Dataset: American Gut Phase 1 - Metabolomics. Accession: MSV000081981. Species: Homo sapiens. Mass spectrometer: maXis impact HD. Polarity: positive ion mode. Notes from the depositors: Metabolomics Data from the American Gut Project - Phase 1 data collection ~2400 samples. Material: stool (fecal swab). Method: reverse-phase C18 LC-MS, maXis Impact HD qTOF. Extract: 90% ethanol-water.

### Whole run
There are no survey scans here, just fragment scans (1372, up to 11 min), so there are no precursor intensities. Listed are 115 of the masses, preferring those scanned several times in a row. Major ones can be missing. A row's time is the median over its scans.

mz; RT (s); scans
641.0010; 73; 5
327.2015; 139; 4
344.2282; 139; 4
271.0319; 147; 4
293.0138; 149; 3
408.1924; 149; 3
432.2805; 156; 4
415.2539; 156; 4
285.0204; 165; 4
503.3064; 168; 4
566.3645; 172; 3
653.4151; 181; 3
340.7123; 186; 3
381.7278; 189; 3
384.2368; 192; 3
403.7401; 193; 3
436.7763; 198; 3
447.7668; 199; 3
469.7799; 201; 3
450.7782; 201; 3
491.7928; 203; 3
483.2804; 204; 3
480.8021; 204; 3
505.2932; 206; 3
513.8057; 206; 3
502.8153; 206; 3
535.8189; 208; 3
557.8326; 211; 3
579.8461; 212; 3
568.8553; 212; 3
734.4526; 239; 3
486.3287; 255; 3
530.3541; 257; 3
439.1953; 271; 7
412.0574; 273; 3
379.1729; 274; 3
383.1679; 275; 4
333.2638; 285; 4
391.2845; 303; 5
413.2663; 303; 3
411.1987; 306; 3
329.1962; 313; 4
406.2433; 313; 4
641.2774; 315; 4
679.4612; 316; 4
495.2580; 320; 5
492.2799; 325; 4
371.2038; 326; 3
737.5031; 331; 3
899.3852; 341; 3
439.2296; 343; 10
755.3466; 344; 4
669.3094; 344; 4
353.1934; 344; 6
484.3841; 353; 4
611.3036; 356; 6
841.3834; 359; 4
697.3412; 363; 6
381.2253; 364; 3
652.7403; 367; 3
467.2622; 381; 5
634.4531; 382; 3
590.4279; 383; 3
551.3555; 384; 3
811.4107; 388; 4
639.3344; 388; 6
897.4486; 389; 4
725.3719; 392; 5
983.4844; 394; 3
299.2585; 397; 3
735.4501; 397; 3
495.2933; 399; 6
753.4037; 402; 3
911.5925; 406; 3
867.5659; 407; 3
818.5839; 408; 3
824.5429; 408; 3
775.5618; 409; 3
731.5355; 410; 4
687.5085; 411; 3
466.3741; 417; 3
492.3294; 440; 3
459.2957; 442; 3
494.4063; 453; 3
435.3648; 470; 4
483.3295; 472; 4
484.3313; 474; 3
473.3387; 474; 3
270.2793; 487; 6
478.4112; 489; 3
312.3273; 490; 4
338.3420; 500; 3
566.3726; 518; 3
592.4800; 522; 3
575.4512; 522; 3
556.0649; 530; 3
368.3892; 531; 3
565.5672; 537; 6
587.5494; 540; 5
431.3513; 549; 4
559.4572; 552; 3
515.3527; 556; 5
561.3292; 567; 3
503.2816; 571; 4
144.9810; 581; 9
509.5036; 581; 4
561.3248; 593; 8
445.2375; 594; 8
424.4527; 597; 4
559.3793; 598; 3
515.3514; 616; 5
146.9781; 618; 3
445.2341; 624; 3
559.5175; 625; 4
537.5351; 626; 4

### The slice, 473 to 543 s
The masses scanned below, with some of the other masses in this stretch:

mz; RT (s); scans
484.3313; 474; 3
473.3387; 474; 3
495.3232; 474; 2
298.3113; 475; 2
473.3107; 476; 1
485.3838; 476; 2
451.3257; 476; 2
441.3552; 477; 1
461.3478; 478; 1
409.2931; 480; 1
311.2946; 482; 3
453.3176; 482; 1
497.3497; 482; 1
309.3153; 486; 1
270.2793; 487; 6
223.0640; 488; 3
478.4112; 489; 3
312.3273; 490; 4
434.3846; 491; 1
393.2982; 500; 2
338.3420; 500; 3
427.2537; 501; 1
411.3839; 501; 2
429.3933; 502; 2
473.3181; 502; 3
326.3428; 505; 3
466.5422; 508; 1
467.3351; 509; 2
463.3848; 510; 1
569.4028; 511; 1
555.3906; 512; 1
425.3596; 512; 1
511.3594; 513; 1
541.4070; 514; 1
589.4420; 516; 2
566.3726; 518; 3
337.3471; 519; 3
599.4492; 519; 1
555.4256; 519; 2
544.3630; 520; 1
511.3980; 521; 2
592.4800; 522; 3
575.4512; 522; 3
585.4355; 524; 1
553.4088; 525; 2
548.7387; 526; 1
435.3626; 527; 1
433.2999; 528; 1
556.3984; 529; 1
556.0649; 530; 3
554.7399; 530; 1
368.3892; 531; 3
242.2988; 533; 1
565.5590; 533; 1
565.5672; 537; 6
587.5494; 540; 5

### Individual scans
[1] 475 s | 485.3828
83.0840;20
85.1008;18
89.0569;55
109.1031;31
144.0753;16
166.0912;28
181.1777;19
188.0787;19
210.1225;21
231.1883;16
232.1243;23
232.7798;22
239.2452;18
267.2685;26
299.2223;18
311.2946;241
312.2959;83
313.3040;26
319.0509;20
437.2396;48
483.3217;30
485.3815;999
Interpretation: Composition C28H53O6+; not identified further.

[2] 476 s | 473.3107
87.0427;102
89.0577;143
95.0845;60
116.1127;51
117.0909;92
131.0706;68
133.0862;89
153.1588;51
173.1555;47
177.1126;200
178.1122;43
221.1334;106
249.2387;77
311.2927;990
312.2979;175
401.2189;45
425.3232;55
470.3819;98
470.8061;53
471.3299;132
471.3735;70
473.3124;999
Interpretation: Ion formula probably C25H45O8+. This scan alone may not settle the call. (p = 0.70)

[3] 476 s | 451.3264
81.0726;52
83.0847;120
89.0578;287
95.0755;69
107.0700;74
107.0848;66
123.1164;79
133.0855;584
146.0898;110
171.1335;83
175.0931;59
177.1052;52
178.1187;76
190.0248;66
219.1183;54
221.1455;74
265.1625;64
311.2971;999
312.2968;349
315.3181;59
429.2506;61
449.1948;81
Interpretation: By mass alone: 123.1164 C9H15+, 107.0848 C8H11+, 107.0700 C4H11O3+, 83.0847 C6H11+.

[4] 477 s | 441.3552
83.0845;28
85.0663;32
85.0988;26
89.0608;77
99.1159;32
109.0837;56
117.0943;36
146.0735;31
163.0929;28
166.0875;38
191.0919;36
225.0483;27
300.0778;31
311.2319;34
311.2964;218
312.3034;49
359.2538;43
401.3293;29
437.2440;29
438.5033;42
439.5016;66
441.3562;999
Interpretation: Ion formula probably C26H49O5+. This scan alone may not settle the call.

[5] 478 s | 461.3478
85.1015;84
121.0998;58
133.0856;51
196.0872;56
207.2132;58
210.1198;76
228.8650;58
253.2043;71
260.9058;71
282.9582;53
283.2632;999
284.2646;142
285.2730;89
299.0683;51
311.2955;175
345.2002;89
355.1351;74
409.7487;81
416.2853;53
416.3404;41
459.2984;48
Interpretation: Ion formula probably C25H49O7+. This scan alone may not settle the call. (p = 0.81).
Ranked candidates for C25H48O7 [M+H]+: 0.07 CCCCCCCCCCCCCCCC(=O)OCCOCCOCCOCC(=O)OC; 0.06 CCCCCCCCCCCCCCCC(=O)OCCOCCOCCOCCC(=O)O; 0.87 not listed

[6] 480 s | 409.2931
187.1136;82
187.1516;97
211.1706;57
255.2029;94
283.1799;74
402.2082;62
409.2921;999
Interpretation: Ion formula probably C22H42NaO5+. Another ion of the same compound would help confirm this.

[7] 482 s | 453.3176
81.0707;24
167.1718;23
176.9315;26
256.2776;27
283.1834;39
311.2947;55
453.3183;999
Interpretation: Ion formula probably C26H45O6+. This scan alone may not settle the call.

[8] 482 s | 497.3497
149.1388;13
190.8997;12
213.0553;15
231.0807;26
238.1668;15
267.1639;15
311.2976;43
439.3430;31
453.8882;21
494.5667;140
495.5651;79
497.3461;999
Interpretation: Ion formula probably C28H49O7+. This scan alone may not settle the call.

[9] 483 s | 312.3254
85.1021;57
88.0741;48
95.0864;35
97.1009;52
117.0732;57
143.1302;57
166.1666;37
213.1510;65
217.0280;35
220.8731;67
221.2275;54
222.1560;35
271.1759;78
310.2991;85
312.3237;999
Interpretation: Composition C20H42NO+; not identified further. This scan alone may not settle the call.

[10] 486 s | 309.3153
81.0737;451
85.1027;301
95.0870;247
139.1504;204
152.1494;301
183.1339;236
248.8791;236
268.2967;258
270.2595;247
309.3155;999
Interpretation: Composition C21H41O+; not identified further. This scan alone may not settle the call.

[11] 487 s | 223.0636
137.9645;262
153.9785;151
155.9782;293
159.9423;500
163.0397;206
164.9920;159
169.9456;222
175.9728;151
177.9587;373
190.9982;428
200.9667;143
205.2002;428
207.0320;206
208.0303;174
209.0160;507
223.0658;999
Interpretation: Likely siloxane background ion. This scan alone may not settle the call. (p = 0.93)

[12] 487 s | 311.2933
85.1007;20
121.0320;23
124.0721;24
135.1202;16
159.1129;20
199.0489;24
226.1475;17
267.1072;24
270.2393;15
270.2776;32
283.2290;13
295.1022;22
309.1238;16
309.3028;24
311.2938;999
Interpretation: Ion formula probably C20H39O2+. This scan alone may not settle the call.

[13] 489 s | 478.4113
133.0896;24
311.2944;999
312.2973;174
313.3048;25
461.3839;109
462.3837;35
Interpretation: Mass differences fit NH3 to 461.3839. Composition C26H56NO6+; not identified further. Some main peaks are unassigned, so the spectrum may be mixed.

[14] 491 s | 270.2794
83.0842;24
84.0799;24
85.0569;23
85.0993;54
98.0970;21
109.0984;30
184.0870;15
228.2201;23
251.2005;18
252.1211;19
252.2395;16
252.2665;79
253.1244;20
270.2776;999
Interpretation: Ion formula probably C17H36NO+.

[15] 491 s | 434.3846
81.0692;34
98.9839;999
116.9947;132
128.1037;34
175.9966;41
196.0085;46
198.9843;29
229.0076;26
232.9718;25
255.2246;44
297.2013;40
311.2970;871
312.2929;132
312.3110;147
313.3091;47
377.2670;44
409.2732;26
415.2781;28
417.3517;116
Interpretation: Ion formula probably C24H52NO5+. This scan alone may not settle the call. Some main peaks are unassigned, so the spectrum may be mixed.

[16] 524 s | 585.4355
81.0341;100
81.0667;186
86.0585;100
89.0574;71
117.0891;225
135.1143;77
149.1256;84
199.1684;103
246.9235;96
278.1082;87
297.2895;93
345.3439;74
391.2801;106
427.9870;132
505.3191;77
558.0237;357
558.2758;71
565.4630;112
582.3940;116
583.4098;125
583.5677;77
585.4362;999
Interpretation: By mass alone: 81.0341 C5H5O+.

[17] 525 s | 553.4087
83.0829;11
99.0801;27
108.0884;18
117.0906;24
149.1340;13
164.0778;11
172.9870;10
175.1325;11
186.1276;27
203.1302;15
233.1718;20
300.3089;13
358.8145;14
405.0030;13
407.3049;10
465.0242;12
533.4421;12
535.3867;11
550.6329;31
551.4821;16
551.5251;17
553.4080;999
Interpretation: Ion formula probably C30H58NaO7+. This scan alone may not settle the call.

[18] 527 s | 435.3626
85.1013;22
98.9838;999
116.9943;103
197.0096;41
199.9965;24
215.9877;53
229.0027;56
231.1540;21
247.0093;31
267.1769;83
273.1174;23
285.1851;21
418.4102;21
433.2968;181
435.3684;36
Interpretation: [M+H]+ of C24H51O4P; best candidate, uncertain: Tris(2-ethylhexyl)phosphate, CCCCC(CC)COP(=O)(OCC(CC)CCCC)OCC(CC)CCCC. (p = 0.56). Likely class: Organic phosphoric acids and derivatives. This scan alone may not settle the call.
Ranked candidates for C24H51O4P [M+H]+: 0.56 Tris(2-ethylhexyl)phosphate, CCCCC(CC)COP(=O)(OCC(CC)CCCC)OCC(CC)CCCC; 0.06 dodecyl dihexyl phosphate, CCCCCCCCCCCCOP(=O)(OCCCCCC)OCCCCCC; 0.05 trioctyl phosphate, CCCCCCCCOP(=O)(OCCCCCCCC)OCCCCCCCC; 0.33 not listed

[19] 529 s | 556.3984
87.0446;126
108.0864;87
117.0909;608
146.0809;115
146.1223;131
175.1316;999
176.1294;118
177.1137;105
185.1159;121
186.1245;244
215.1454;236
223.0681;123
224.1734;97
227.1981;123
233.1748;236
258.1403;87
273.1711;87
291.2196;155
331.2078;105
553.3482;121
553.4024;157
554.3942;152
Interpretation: By mass alone: 146.0809 C6H12NO3+, 87.0446 C4H7O2+.

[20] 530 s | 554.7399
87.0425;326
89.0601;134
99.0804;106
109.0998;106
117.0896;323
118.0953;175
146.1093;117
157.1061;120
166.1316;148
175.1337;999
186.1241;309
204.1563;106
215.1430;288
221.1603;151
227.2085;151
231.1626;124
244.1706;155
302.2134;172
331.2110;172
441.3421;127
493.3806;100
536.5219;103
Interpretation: By mass alone: 89.0601 C4H9O2+.

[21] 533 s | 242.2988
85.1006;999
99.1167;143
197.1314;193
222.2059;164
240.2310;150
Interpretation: Not annotated.

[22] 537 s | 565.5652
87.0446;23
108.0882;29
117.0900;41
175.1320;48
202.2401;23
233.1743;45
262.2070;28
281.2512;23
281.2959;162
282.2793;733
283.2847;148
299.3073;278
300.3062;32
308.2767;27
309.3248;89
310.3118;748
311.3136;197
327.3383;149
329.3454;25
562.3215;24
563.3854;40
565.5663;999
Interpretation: Ion formula probably C36H73N2O2+. This scan alone may not settle the call.

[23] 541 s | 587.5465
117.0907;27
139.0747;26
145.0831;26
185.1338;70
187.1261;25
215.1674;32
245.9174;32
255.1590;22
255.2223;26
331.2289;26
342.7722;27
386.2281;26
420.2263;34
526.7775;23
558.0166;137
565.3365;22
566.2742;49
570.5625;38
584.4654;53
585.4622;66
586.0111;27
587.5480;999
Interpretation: Ion formula probably C36H72N2NaO2+. Another ion of the same compound would help confirm this.

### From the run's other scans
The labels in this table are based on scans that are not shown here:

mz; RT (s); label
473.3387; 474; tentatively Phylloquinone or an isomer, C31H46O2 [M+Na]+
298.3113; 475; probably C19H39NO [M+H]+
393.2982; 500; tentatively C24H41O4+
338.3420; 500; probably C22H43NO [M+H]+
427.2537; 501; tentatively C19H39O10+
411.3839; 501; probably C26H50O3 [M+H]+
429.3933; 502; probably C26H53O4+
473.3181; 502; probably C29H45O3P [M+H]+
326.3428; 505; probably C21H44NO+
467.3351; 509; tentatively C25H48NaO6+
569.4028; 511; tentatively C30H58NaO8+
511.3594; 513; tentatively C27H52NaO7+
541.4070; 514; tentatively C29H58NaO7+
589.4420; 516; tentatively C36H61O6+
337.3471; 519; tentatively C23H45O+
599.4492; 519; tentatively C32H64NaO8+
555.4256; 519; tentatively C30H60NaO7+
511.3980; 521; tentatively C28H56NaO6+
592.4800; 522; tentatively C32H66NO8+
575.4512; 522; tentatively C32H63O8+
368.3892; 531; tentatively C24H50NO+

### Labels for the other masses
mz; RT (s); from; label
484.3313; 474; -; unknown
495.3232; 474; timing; probably [M+2Na-H]+ of the molecule that gives 473.3387 (tentatively Phylloquinone or an isomer)
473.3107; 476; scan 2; tentatively C25H45O8+
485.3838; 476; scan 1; probably C28H53O6+
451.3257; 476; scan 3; unknown
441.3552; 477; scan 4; tentatively C26H49O5+
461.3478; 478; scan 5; tentatively C25H49O7+
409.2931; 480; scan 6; tentatively C22H42NaO5+
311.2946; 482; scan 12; tentatively C20H39O2+
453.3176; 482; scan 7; tentatively C26H45O6+
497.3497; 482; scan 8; tentatively C28H49O7+
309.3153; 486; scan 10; probably C21H41O+
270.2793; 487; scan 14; tentatively C17H36NO+
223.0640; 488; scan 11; probably a siloxane background ion
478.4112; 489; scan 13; probably C26H56NO6+ (the spectrum may be mixed)
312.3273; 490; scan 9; probably C20H42NO+
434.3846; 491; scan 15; tentatively C24H52NO5+ (the spectrum may be mixed)
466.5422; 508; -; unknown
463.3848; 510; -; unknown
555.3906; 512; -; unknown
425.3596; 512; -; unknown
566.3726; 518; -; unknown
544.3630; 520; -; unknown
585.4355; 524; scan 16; unknown
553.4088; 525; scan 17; tentatively C30H58NaO7+
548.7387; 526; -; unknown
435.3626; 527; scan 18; tentatively Tris(2-ethylhexyl)phosphate, C24H51O4P [M+H]+, usually a lab contaminant
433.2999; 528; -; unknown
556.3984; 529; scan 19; unknown
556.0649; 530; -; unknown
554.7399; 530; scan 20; unknown
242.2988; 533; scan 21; unknown
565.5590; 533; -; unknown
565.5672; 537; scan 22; tentatively C36H73N2O2+
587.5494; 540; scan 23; tentatively C36H72N2NaO2+

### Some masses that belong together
- At 474 s, 2 masses probably come from one molecule, tentatively Phylloquinone or an isomer (C31H46O2): 473.3387 [M+Na]+ and 495.3232 [M+2Na-H]+.